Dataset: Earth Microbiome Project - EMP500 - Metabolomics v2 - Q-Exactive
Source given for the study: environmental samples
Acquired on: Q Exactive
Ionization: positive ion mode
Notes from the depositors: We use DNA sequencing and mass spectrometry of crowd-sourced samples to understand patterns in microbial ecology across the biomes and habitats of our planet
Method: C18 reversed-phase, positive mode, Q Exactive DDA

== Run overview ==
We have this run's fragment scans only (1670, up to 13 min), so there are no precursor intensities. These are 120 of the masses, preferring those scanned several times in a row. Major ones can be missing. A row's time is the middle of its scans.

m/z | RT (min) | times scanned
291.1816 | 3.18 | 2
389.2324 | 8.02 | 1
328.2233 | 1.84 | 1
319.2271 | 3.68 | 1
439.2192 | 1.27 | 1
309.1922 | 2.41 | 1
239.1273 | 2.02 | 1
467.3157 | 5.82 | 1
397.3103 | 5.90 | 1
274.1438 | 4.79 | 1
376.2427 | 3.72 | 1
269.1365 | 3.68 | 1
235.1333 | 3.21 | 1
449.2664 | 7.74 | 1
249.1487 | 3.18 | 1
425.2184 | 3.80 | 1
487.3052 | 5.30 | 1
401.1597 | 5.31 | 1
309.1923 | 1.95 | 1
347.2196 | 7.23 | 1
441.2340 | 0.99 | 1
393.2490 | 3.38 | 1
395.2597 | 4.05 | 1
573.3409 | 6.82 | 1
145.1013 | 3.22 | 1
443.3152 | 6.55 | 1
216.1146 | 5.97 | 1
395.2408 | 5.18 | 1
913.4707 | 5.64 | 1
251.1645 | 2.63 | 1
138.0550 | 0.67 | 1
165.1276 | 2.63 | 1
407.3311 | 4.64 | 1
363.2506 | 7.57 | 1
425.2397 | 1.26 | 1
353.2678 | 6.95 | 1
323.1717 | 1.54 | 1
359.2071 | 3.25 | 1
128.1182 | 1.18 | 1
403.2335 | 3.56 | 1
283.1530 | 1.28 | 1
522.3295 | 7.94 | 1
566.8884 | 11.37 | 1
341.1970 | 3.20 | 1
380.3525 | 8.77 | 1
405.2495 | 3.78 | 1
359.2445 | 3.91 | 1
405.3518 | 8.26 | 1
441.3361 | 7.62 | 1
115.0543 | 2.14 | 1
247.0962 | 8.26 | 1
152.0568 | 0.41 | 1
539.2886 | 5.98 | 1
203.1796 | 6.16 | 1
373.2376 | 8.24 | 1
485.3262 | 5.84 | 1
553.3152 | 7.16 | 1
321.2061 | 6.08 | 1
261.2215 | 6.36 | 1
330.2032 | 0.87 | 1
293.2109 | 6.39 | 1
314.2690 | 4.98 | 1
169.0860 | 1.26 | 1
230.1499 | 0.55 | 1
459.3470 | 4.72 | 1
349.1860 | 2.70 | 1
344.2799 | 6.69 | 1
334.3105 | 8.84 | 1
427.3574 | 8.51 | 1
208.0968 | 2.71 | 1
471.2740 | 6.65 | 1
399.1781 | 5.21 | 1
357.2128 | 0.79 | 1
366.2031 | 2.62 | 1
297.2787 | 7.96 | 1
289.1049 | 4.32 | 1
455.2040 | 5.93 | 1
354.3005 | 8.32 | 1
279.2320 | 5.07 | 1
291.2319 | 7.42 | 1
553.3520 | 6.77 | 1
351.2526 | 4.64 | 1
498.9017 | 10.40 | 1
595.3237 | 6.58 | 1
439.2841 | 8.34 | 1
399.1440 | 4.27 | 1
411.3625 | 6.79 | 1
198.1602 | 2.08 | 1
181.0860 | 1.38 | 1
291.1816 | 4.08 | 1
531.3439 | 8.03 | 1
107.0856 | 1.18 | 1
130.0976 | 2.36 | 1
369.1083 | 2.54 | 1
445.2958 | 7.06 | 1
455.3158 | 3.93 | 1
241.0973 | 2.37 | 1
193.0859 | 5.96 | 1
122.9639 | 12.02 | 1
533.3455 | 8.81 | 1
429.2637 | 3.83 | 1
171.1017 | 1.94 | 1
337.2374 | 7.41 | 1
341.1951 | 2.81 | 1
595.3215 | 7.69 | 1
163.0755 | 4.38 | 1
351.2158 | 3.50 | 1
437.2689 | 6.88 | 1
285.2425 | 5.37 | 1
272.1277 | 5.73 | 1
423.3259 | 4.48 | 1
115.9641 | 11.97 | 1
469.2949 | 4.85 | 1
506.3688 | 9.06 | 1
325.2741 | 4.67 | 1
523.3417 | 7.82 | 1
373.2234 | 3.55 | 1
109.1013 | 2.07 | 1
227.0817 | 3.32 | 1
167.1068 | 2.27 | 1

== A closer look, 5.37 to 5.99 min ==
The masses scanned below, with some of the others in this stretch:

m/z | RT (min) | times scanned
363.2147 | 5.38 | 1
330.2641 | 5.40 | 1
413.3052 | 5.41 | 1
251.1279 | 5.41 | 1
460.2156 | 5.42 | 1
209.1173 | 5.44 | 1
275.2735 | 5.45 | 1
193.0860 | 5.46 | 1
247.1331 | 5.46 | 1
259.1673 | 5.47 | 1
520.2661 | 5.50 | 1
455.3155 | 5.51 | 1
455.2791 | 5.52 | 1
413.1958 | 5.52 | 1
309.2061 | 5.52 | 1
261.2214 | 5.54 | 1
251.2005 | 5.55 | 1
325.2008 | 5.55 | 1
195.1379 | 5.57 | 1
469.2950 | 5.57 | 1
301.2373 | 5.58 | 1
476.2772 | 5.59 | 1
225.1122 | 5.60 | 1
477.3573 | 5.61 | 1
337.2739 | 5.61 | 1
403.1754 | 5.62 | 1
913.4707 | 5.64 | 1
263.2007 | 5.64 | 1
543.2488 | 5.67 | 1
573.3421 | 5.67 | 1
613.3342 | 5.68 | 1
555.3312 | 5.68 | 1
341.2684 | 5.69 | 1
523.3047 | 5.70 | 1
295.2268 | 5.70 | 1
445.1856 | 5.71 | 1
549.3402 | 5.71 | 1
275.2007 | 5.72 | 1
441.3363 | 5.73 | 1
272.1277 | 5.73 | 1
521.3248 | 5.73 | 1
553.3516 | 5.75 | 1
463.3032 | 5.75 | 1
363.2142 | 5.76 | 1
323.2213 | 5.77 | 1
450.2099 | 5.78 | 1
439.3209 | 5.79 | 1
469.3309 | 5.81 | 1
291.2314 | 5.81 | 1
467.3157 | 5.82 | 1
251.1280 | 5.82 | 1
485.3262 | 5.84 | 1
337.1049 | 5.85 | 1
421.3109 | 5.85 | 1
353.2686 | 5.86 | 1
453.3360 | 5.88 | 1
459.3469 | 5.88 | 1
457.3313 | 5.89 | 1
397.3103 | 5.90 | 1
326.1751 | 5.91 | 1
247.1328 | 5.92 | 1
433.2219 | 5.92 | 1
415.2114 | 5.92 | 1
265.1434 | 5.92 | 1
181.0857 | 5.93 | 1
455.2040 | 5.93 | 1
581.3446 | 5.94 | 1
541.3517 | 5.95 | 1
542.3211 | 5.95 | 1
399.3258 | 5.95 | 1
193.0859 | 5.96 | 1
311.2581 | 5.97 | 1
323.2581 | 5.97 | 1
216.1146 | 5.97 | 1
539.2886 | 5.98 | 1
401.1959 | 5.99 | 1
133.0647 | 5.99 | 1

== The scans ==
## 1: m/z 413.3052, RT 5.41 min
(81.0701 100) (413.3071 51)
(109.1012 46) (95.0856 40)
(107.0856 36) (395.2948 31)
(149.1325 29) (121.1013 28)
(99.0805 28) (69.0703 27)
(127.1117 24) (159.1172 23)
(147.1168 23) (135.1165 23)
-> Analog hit: Ergosterol peroxide | CC(C)C(C)C=CC(C)C1CCC2C1(C)CCC1C23C=CC2(CC(O)CCC12C)OO3 | [M+H]+ | delta -16.0313 | -CH4. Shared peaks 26, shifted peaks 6. Formula C27H40O3, [M+H]+. The scaffold is a hypothesis.
Fragment ions: 69.0703 C5H9+ | 81.0701 C6H9+ | 95.0856 C7H11+ | 107.0856 C8H11+ | 109.1012 C8H13+ | 149.1325 C11H17+ | 159.1172 C12H15+ | 395.2948 C27H39O2+ (H2O lost) | 413.3071 C27H41O3+ precursor

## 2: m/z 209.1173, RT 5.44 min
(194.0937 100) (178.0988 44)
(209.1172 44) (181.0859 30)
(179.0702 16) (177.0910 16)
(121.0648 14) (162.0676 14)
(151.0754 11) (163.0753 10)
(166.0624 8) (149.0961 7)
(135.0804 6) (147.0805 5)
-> Composition C12H17O3+; not identified further.
Fragment ions: 121.0648 C8H9O+ (C4H8O2 lost) | 135.0804 C9H11O+ (C3H6O2 lost) | 147.0805 C10H11O+ (C2H6O2 lost) | 149.0961 C10H13O+ (C2H4O2 lost) | 151.0754 C9H11O2+ (C3H6O lost) | 162.0676 C10H10O2+• | 163.0753 C10H11O2+ (C2H6O lost) | 177.0910 C11H13O2+ (CH4O lost) | 178.0988 C11H14O2+• | 179.0702 C10H11O3+ (C2H6 lost) | 181.0859 C10H13O3+ (C2H4 lost) | 194.0937 C11H14O3+• | 209.1172 C12H17O3+ precursor
Ranked candidates: 6% alpha-Asarone, CC=Cc1cc(OC)c(OC)cc1OC as [M+H]+ | 6% Isoelemicin, CC=Cc1cc(OC)c(OC)c(OC)c1 as [M+H]+ | 3% 1-(3,4,5-trimethoxyphenyl)propan-2-ol, COc1cc(CC(C)O)cc(OC)c1OC as [M+H-H2O]+ (in silico) | 85% other

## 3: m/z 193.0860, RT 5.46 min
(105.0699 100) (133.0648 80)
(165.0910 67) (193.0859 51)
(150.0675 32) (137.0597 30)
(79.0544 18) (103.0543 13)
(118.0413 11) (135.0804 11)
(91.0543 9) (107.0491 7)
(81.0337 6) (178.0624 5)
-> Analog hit: 1-acetyl-2,4-dimethoxybenzene | COc1ccc(C(C)=O)c(OC)c1 | [M+H-H2O]+ | delta +30.0106 | +CH2O. 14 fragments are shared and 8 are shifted. Ion formula C11H13O3+. The scaffold is a hypothesis.
Fragment ions: 79.0544 C6H7+ | 91.0543 C7H7+ | 103.0543 C8H7+ (C3H6O3 lost) | 105.0699 C8H9+ (C3H4O3 lost) | 107.0491 C7H7O+ (C4H6O2 lost) | 118.0413 C8H6O+• | 133.0648 C9H9O+ (C2H4O2 lost) | 135.0804 C9H11O+ (C2H2O2 lost) | 137.0597 C8H9O2+ (C3H4O lost) | 150.0675 C9H10O2+• | 165.0910 C10H13O2+ (CO lost) | 193.0859 C11H13O3+ precursor

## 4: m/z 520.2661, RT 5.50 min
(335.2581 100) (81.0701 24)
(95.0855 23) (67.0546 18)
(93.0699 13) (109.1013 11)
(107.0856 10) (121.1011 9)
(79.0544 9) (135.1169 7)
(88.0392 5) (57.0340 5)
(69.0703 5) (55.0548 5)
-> Composition C24H43NO9P+; not identified further. Likely class: Glycerophospholipids.
Fragment ions: 55.0548 C4H7+ | 57.0340 C3H5O+ | 67.0546 C5H7+ | 69.0703 C5H9+ | 79.0544 C6H7+ | 81.0701 C6H9+ | 88.0392 C3H6NO2+ | 93.0699 C7H9+ | 95.0855 C7H11+ | 107.0856 C8H11+ | 109.1013 C8H13+ | 335.2581 C21H35O3+

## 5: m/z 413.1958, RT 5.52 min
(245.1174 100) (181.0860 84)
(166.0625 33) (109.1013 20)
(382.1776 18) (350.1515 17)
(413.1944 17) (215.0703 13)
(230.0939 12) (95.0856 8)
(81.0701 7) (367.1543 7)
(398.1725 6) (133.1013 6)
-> Composition C24H29O6+; not identified further.
Fragment ions: 81.0701 C6H9+ | 95.0856 C7H11+ | 109.1013 C8H13+ | 166.0625 C9H10O3+• | 181.0860 C10H13O3+ | 215.0703 C13H11O3+ | 230.0939 C14H14O3+• | 245.1174 C15H17O3+ | 350.1515 C22H22O4+• | 367.1543 C22H23O5+ (C2H6O lost) | 382.1776 C23H26O5+• | 413.1944 C24H29O6+ precursor

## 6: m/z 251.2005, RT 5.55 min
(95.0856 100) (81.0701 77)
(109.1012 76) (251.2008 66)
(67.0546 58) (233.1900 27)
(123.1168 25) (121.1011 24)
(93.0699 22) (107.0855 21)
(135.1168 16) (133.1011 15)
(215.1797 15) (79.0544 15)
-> Composition C16H27O2+; not identified further. Likely class: Fatty Acyls.
Fragment ions: 67.0546 C5H7+ | 79.0544 C6H7+ | 81.0701 C6H9+ | 93.0699 C7H9+ | 95.0856 C7H11+ | 107.0855 C8H11+ | 109.1012 C8H13+ | 215.1797 C16H23+ (2 H2O lost) | 233.1900 C16H25O+ (H2O lost) | 251.2008 C16H27O2+ precursor

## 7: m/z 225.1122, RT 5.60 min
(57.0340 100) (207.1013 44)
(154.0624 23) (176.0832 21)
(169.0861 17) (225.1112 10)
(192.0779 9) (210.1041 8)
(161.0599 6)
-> Tentatively 2,4,5-Trimethoxypropiophenone, CCC(=O)c1cc(OC)c(OC)cc1OC (C12H16O4, [M+H]+).
Fragment ions: 57.0340 C3H5O+ | 154.0624 C8H10O3+• | 161.0599 C10H9O2+ | 169.0861 C9H13O3+ (C3H4O lost) | 176.0832 C11H12O2+• | 207.1013 C12H15O3+ (H2O lost) | 225.1112 C12H17O4+ precursor
Ranked candidates for C12H16O4 [M+H]+: 69% 2,4,5-Trimethoxypropiophenone, CCC(=O)c1cc(OC)c(OC)cc1OC | 31% other

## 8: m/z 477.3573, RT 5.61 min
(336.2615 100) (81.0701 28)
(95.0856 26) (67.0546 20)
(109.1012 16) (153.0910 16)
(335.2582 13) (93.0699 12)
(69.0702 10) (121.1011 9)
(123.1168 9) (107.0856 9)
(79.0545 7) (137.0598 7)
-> Tentative composition C29H49O5+.
Fragment ions: 67.0546 C5H7+ | 69.0702 C5H9+ | 79.0545 C6H7+ | 81.0701 C6H9+ | 93.0699 C7H9+ | 95.0856 C7H11+ | 107.0856 C8H11+ | 109.1012 C8H13+ | 137.0598 C8H9O2+ | 153.0910 C9H13O2+ | 335.2582 C21H35O3+

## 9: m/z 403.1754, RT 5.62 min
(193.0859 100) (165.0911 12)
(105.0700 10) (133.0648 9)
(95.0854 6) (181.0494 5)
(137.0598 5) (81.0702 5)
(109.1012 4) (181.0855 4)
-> Composition C22H27O7+; not identified further.
Fragment ions: 81.0702 C6H9+ | 95.0854 C7H11+ | 105.0700 C8H9+ | 109.1012 C8H13+ | 133.0648 C9H9O+ | 137.0598 C8H9O2+ | 165.0911 C10H13O2+ | 181.0494 C9H9O4+ | 181.0855 C10H13O3+ | 193.0859 C11H13O3+

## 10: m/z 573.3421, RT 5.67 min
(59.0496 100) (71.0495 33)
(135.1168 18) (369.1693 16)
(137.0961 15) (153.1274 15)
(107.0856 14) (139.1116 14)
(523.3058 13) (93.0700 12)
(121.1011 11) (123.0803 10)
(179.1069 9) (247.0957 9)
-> Tentative composition C33H49O8+.
Fragment ions: 59.0496 C3H7O+ | 71.0495 C4H7O+ | 93.0700 C7H9+ | 107.0856 C8H11+ | 123.0803 C8H11O+ | 137.0961 C9H13O+ | 139.1116 C9H15O+ | 153.1274 C10H17O+ | 179.1069 C11H15O2+ | 247.0957 C14H15O4+ | 369.1693 C22H25O5+ | 523.3058 C32H43O6+

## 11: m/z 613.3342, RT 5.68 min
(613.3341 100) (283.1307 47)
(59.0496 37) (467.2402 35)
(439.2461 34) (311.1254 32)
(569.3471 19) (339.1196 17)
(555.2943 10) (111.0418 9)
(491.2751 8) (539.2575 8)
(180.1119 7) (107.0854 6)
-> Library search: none. No formula scored well. Low-mass fragments fit 107.0854 C8H11+, 59.0496 C3H7O+.

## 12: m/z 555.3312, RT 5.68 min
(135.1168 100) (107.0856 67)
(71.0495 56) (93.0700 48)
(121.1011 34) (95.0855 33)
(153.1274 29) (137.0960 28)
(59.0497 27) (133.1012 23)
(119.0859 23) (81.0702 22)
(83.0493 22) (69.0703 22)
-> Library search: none. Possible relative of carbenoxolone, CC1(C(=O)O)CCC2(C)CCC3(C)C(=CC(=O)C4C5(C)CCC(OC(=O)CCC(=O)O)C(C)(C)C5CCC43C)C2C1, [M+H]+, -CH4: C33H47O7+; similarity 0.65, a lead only. Tentative formulas, best first: C33H47O7+ 0.87. Under C33H47O7+: peaks explained: 153.1274 C10H17O+, 137.0960 C9H13O+, 119.0859 C9H11+, 107.0856 C8H11+, 95.0855 C7H11+, 93.0700 C7H9+, 83.0493 C5H7O+, 81.0702 C6H9+, 71.0495 C4H7O+, 69.0703 C5H9+, 59.0497 C3H7O+.

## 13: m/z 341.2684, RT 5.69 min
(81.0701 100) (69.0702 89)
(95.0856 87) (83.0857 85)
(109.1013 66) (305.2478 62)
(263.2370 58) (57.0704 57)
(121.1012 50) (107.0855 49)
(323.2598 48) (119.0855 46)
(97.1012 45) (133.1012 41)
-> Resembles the [M+H]+ spectrum of Nephromopsic acid (CCCCCCCCCCCCCC1OC(=O)C(C)C1C(=O)O, m/z 327.2530); the precursor differs by +CH2. 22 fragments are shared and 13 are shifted. That gives C20H36O4 ([M+H]+). Most simply one more CH2 (methylated form or homolog), position undetermined. Treat the relationship as a lead only.
Fragment ions: 57.0704 C4H9+ | 69.0702 C5H9+ | 81.0701 C6H9+ | 83.0857 C6H11+ | 95.0856 C7H11+ | 97.1012 C7H13+ | 107.0855 C8H11+ | 109.1013 C8H13+ | 119.0855 C9H11+ | 263.2370 C18H31O+ (C2H6O3 lost) | 305.2478 C20H33O2+ (2 H2O lost)

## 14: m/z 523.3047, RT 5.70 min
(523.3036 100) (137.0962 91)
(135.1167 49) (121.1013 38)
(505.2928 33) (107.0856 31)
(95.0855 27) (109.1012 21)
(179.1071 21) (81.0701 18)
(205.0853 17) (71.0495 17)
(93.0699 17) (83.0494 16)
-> Level 4: C32H43O6+.
Fragment ions: 71.0495 C4H7O+ | 81.0701 C6H9+ | 83.0494 C5H7O+ | 93.0699 C7H9+ | 95.0855 C7H11+ | 107.0856 C8H11+ | 109.1012 C8H13+ | 137.0962 C9H13O+ | 179.1071 C11H15O2+ | 205.0853 C12H13O3+ | 523.3036 C32H43O6+ precursor

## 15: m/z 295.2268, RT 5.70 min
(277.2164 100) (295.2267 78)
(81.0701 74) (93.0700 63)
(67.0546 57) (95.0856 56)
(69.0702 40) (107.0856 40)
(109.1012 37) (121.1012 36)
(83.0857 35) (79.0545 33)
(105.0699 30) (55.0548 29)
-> Composition C18H31O3+; not identified further.
Fragment ions: 55.0548 C4H7+ | 67.0546 C5H7+ | 69.0702 C5H9+ | 79.0545 C6H7+ | 81.0701 C6H9+ | 83.0857 C6H11+ | 93.0700 C7H9+ | 95.0856 C7H11+ | 105.0699 C8H9+ | 107.0856 C8H11+ | 109.1012 C8H13+ | 277.2164 C18H29O2+ (H2O lost) | 295.2267 C18H31O3+ precursor

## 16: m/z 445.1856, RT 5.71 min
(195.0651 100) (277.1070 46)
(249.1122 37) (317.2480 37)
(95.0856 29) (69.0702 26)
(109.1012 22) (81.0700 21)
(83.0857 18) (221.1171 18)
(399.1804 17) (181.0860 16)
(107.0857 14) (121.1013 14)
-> Tentative composition C24H29O8+.
Fragment ions: 69.0702 C5H9+ | 81.0700 C6H9+ | 83.0857 C6H11+ | 95.0856 C7H11+ | 107.0857 C8H11+ | 109.1012 C8H13+ | 181.0860 C10H13O3+ | 195.0651 C10H11O4+ | 221.1171 C13H17O3+ | 249.1122 C14H17O4+ | 277.1070 C15H17O5+ | 399.1804 C23H27O6+ (CH2O2 lost)

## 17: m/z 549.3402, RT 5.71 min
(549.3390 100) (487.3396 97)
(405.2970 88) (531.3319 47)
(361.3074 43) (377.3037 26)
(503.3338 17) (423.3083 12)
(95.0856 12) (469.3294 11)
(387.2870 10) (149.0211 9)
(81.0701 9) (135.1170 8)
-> Ion C29H50NaO8+, likely [M+Na]+ of C29H50O8; structure open.
Fragment ions: 81.0701 C6H9+ | 95.0856 C7H11+ | 149.0211 C6H6NaO3+ | 361.3074 C22H42NaO2+ | 377.3037 C22H42NaO3+ | 387.2870 C23H40NaO3+ | 405.2970 C23H42NaO4+ | 423.3083 C23H44NaO5+ | 469.3294 C28H46NaO4+ (CH4O4 lost) | 487.3396 C28H48NaO5+ (CH2O3 lost) | 503.3338 C28H48NaO6+ (CH2O2 lost) | 549.3390 C29H50NaO8+ precursor

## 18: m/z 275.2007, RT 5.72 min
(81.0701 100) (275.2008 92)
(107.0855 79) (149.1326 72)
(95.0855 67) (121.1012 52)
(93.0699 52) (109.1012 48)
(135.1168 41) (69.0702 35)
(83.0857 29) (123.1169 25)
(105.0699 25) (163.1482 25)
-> Composition C18H27O2+; not identified further.
Fragment ions: 69.0702 C5H9+ | 81.0701 C6H9+ | 83.0857 C6H11+ | 93.0699 C7H9+ | 95.0855 C7H11+ | 105.0699 C8H9+ | 107.0855 C8H11+ | 109.1012 C8H13+ | 149.1326 C11H17+ | 163.1482 C12H19+ | 275.2008 C18H27O2+ precursor

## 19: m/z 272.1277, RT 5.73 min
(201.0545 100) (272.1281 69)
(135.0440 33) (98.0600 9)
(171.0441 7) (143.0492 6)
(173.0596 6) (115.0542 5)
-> [M+H]+ of C16H17NO3. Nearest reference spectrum Piperyline, O=C(C=CC=Cc1ccc2c(c1)OCO2)N1CCCC1; the fit is partial, so an isomer is as likely. Compound class: Organoheterocyclic compounds > Benzodioxoles.
Fragment ions: 98.0600 C5H8NO+ | 115.0542 C9H7+ | 135.0440 C8H7O2+ | 143.0492 C10H7O+ | 171.0441 C11H7O2+ | 173.0596 C11H9O2+ (C5H9NO lost) | 201.0545 C12H9O3+ (C4H9N lost) | 272.1281 C16H18NO3+ precursor

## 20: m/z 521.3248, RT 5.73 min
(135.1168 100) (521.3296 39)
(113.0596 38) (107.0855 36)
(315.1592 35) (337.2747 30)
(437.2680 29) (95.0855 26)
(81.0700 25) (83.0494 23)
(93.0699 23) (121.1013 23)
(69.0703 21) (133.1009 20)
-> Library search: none. Tentative formulas, best first: C33H45O5+ 0.17. Low-mass fragments fit 113.0596 C6H9O2+, 107.0855 C8H11+, 95.0855 C7H11+, 93.0699 C7H9+, 83.0494 C5H7O+, 81.0700 C6H9+, 69.0703 C5H9+.

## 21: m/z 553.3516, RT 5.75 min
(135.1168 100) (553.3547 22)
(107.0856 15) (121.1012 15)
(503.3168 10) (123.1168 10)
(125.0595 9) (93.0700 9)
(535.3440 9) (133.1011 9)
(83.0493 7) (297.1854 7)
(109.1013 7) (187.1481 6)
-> Tentative composition C34H49O6+.
Fragment ions: 83.0493 C5H7O+ | 93.0700 C7H9+ | 107.0856 C8H11+ | 109.1013 C8H13+ | 125.0595 C7H9O2+ | 187.1481 C14H19+ | 297.1854 C20H25O2+ | 503.3168 C33H43O4+ | 553.3547 C34H49O6+ precursor

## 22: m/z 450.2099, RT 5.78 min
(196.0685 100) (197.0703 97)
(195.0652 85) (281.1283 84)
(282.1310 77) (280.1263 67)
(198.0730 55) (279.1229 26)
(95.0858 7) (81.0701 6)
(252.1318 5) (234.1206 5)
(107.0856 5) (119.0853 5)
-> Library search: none. No formula scored well. Low-mass fragments fit 95.0858 C7H11+, 81.0701 C6H9+.

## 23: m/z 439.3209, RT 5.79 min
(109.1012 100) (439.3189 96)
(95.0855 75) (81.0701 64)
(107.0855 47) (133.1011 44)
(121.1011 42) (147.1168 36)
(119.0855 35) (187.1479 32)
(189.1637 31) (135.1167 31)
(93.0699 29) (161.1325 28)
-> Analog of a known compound (CC(=CCCC(C)C1CCC2(C)C3=CCC4C(C)(C)C(=O)CCC4(C)C3CCC12C)C(=O)O); mass difference -16.0313, -CH4. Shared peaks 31, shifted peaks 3. Formula C29H42O3, [M+H]+. The link is tentative.
Fragment ions: 81.0701 C6H9+ | 93.0699 C7H9+ | 95.0855 C7H11+ | 107.0855 C8H11+ | 109.1012 C8H13+ | 119.0855 C9H11+ | 161.1325 C12H17+ | 187.1479 C14H19+ | 189.1637 C14H21+ | 439.3189 C29H43O3+ precursor

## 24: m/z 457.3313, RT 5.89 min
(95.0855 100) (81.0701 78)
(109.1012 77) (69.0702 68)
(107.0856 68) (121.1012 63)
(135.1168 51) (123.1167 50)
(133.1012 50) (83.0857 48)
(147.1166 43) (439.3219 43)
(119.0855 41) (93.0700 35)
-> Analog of Ergosterol peroxide (CC(C)C(C)C=CC(C)C1CCC2C1(C)CCC1C23C=CC2(CC(O)CCC12C)OO3); mass difference +27.9949, +CO. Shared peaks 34, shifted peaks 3. That gives C29H44O4 ([M+H]+). The scaffold is a hypothesis.
Fragment ions: 69.0702 C5H9+ | 81.0701 C6H9+ | 83.0857 C6H11+ | 93.0700 C7H9+ | 95.0855 C7H11+ | 107.0856 C8H11+ | 109.1012 C8H13+ | 119.0855 C9H11+ | 439.3219 C29H43O3+ (H2O lost)

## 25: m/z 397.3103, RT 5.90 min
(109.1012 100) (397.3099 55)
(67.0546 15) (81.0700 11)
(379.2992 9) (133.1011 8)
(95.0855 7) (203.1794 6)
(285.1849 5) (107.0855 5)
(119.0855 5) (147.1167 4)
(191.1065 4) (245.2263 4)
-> Composition C27H41O2+; not identified further. Likely class: Steroids and steroid derivatives.
Fragment ions: 67.0546 C5H7+ | 81.0700 C6H9+ | 95.0855 C7H11+ | 107.0855 C8H11+ | 109.1012 C8H13+ | 119.0855 C9H11+ | 191.1065 C12H15O2+ | 203.1794 C15H23+ | 245.2263 C18H29+ | 285.1849 C19H25O2+ | 379.2992 C27H39O+ (H2O lost) | 397.3099 C27H41O2+ precursor

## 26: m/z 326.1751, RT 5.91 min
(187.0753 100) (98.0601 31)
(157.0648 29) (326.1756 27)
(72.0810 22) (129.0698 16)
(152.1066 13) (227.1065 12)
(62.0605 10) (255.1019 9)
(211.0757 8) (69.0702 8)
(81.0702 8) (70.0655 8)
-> Composition C20H24NO3+; not identified further.
Fragment ions: 62.0605 C2H8NO+ | 69.0702 C5H9+ | 70.0655 C4H8N+ | 72.0810 C4H10N+ | 81.0702 C6H9+ | 98.0601 C5H8NO+ | 129.0698 C10H9+ | 152.1066 C9H14NO+ | 157.0648 C11H9O+ | 187.0753 C12H11O2+ | 211.0757 C14H11O2+ | 227.1065 C15H15O2+ (C5H9NO lost) | 255.1019 C16H15O3+ (C4H9N lost) | 326.1756 C20H24NO3+ precursor

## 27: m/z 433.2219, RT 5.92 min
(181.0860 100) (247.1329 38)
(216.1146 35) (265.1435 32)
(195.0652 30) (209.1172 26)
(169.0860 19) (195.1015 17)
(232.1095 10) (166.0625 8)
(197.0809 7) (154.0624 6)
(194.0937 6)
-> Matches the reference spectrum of 3,4-dimethyl-2,5-bis(3,4,5-trimethoxyphenyl)oxolane. Formula C24H32O7, ion [M+H]+, structure COc1cc(C2OC(c3cc(OC)c(OC)c(OC)c3)C(C)C2C)cc(OC)c1OC. Class: Furanoid lignans.
Fragment ions: 169.0860 C9H13O3+ (*c1cc(OC)c(OC)c(OC)c1) | 181.0860 C10H13O3+ | 195.0652 C10H11O4+ | 195.1015 C11H15O3+ | 197.0809 C10H13O4+ | 209.1172 C12H17O3+ | 216.1146 C14H16O2+• | 232.1095 C14H16O3+• | 247.1329 C15H19O3+ | 265.1435 C15H21O4+ (*C1OC(c2cc(OC)c(OC)c(OC)c2)C(C)C1C)

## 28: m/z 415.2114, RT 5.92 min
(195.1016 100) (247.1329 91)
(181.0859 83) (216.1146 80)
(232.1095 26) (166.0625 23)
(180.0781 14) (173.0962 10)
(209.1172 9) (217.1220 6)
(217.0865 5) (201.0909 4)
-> Comes out with scan 27, and the two masses fit one molecule, C24H32O7, as [M+H]+ there and [M+H-H2O]+ here. [M+H-H2O]+, C24H32O7, COc1cc(C2OC(c3cc(OC)c(OC)c(OC)c3)C(C)C2C)cc(OC)c1OC, 3,4-dimethyl-2,5-bis(3,4,5-trimethoxyphenyl)oxolane [level 2]. Compound class: Furanoid lignans.
Fragment ions: 166.0625 C9H10O3+• | 173.0962 C12H13O+ | 180.0781 C10H12O3+• | 181.0859 C10H13O3+ | 195.1016 C11H15O3+ | 201.0909 C13H13O2+ | 209.1172 C12H17O3+ | 216.1146 C14H16O2+• | 217.0865 C13H13O3+ | 217.1220 C14H17O2+ | 232.1095 C14H16O3+• | 247.1329 C15H19O3+

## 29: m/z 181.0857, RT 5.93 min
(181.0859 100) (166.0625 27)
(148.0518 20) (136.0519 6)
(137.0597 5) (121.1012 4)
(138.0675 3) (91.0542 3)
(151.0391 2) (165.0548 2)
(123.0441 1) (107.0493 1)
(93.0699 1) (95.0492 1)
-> Composition C10H13O3+; not identified further.
Fragment ions: 91.0542 C7H7+ (C3H6O3 lost) | 93.0699 C7H9+ (C3H4O3 lost) | 95.0492 C6H7O+ (C4H6O2 lost) | 107.0493 C7H7O+ (C3H6O2 lost) | 123.0441 C7H7O2+ (C3H6O lost) | 136.0519 C8H8O2+• | 137.0597 C8H9O2+ (C2H4O lost) | 138.0675 C8H10O2+• | 148.0518 C9H8O2+• | 151.0391 C8H7O3+ (C2H6 lost) | 165.0548 C9H9O3+ (CH4 lost) | 166.0625 C9H10O3+• | 181.0859 C10H13O3+ precursor
Ranked candidates for C10H14O4 [M+H-H2O]+: 45% 3,4,5-Trimethoxybenzyl alcohol, COc1cc(CO)cc(OC)c1OC | 3% (2,3,4-trimethoxyphenyl)methanol, COc1ccc(CO)c(OC)c1OC | 52% other

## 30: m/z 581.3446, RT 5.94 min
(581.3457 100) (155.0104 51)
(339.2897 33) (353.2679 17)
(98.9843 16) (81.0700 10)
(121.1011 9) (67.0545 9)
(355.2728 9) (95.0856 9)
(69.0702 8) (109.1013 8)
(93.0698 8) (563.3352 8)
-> Tentative composition C28H54O10P+. Likely class: Glycerophospholipids.
Fragment ions: 67.0545 C5H7+ | 69.0702 C5H9+ | 81.0700 C6H9+ | 93.0698 C7H9+ | 95.0856 C7H11+ | 98.9843 H4O4P+ | 109.1013 C8H13+ | 155.0104 C3H8O5P+ | 339.2897 C21H39O3+ | 353.2679 C21H37O4+ | 563.3352 C28H52O9P+ (H2O lost) | 581.3457 C28H54O10P+ precursor

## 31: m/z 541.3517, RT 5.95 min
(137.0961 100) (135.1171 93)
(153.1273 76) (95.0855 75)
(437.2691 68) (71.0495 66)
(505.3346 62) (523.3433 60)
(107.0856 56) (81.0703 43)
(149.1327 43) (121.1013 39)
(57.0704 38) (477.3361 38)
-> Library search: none. Tentative formulas, best first: C33H49O6+ 0.87; C25H53N2O8S+ 0.12. Under C33H49O6+: fragment formulas: 523.3433 C33H47O5+, 477.3361 C32H45O3+, 437.2691 C28H37O4+, 153.1273 C10H17O+, 149.1327 C11H17+, 137.0961 C9H13O+, 107.0856 C8H11+, 95.0855 C7H11+, 81.0703 C6H9+, 71.0495 C4H7O+, 57.0704 C4H9+. Precursor loses CH2O2 + H2O to 477.3361.

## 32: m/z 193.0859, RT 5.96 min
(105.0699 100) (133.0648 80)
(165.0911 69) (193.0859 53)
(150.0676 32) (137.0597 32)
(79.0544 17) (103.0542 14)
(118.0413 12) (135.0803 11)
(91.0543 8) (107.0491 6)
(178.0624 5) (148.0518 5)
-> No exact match. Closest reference: 1-acetyl-2,4-dimethoxybenzene, COc1ccc(C(C)=O)c(OC)c1 ([M+H-H2O]+ 163.0754), shifted by +30.0106 (+CH2O). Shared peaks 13, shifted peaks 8. Ion formula C11H13O3+. The link is tentative.
Fragment ions: 79.0544 C6H7+ | 91.0543 C7H7+ | 103.0542 C8H7+ (C3H6O3 lost) | 105.0699 C8H9+ (C3H4O3 lost) | 107.0491 C7H7O+ (C4H6O2 lost) | 118.0413 C8H6O+• | 133.0648 C9H9O+ (C2H4O2 lost) | 135.0803 C9H11O+ (C2H2O2 lost) | 137.0597 C8H9O2+ (C3H4O lost) | 150.0676 C9H10O2+• | 165.0911 C10H13O2+ (CO lost) | 193.0859 C11H13O3+ precursor

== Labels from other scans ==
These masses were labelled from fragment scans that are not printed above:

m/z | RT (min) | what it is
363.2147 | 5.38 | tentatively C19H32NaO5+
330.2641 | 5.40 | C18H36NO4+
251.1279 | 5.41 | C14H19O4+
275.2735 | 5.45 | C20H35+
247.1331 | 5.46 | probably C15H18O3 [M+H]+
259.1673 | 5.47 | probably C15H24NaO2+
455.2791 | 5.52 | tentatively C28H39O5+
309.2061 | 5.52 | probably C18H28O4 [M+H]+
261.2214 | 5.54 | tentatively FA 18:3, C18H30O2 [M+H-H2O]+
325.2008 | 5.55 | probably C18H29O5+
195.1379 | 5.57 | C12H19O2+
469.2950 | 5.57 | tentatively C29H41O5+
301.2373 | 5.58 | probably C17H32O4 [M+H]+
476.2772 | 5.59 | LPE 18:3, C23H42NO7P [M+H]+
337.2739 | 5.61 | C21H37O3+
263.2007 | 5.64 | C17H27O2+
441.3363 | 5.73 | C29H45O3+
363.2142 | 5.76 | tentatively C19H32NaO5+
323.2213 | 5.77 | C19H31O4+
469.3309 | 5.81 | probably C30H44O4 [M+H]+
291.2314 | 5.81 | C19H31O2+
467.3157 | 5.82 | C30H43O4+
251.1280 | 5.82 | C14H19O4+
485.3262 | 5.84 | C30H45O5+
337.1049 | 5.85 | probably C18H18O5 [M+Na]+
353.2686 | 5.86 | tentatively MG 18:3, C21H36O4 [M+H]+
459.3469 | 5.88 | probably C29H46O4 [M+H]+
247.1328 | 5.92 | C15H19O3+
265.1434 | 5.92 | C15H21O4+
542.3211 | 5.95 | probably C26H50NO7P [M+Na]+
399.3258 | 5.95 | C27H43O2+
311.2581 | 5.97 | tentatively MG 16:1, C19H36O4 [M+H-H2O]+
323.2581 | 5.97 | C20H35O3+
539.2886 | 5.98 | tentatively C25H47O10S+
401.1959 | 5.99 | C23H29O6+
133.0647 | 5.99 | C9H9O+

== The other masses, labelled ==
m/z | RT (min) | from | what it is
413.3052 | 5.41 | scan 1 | probably C27H40O3 [M+H]+
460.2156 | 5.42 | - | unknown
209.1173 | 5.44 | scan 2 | C12H17O3+
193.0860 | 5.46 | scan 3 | C11H13O3+
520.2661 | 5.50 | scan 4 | C24H43NO9P+
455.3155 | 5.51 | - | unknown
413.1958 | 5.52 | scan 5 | C24H29O6+
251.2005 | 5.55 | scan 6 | C16H27O2+
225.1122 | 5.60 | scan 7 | tentatively 2,4,5-Trimethoxypropiophenone, C12H16O4 [M+H]+
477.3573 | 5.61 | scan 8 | tentatively C29H49O5+
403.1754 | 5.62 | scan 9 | C22H27O7+
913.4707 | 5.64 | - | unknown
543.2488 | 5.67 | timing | probably [2M+H]+ of the molecule that gives 272.1277 (tentatively Piperyline or an isomer)
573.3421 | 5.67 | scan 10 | tentatively C33H49O8+
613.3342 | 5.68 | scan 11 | unknown
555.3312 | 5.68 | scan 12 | unknown
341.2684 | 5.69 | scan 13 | probably C20H36O4 [M+H]+
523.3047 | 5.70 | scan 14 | C32H43O6+
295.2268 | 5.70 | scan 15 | C18H31O3+
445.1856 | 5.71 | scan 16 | tentatively C24H29O8+
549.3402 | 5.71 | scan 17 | probably C29H50O8 [M+Na]+
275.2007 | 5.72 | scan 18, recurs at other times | C18H27O2+ (perhaps background, or a peak's tail)
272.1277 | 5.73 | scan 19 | tentatively Piperyline or an isomer, C16H17NO3 [M+H]+
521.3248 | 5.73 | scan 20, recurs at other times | unknown (perhaps background, or a peak's tail)
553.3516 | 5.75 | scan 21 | tentatively C34H49O6+
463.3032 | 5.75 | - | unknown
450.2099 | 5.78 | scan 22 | unknown
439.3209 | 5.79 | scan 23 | probably C29H42O3 [M+H]+
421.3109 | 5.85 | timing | probably [M+H-H2O]+ of the molecule that gives 439.3209 (C29H42O3)
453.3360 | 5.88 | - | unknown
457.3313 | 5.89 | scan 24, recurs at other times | probably C29H44O4 [M+H]+ (perhaps background, or a peak's tail)
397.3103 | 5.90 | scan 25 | C27H41O2+
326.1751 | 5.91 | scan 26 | C20H24NO3+
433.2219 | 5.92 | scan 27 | putatively 3,4-dimethyl-2,5-bis(3,4,5-trimethoxyphenyl)oxolane, C24H32O7 [M+H]+
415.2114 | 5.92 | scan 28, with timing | probably [M+H-H2O]+ of the molecule that gives 433.2219 (C24H32O7)
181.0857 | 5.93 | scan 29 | C10H13O3+
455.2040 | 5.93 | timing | probably [M+Na]+ of the molecule that gives 433.2219 (C24H32O7)
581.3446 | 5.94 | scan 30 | tentatively C28H54O10P+
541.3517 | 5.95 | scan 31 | unknown
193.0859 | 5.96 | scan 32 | C11H13O3+
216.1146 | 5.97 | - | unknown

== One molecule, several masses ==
- At 5.73 min, 2 masses probably come from one molecule, tentatively Piperyline or an isomer (C16H17NO3): 272.1277 [M+H]+ and 543.2488 [2M+H]+.
- At 5.79 min, 2 masses probably come from one molecule, C29H42O3: 439.3209 [M+H]+ and 421.3109 [M+H-H2O]+.
- At 5.92 min, 3 masses probably come from one molecule, putatively 3,4-dimethyl-2,5-bis(3,4,5-trimethoxyphenyl)oxolane (C24H32O7): 433.2219 [M+H]+, 455.2040 [M+Na]+ and 415.2114 [M+H-H2O]+.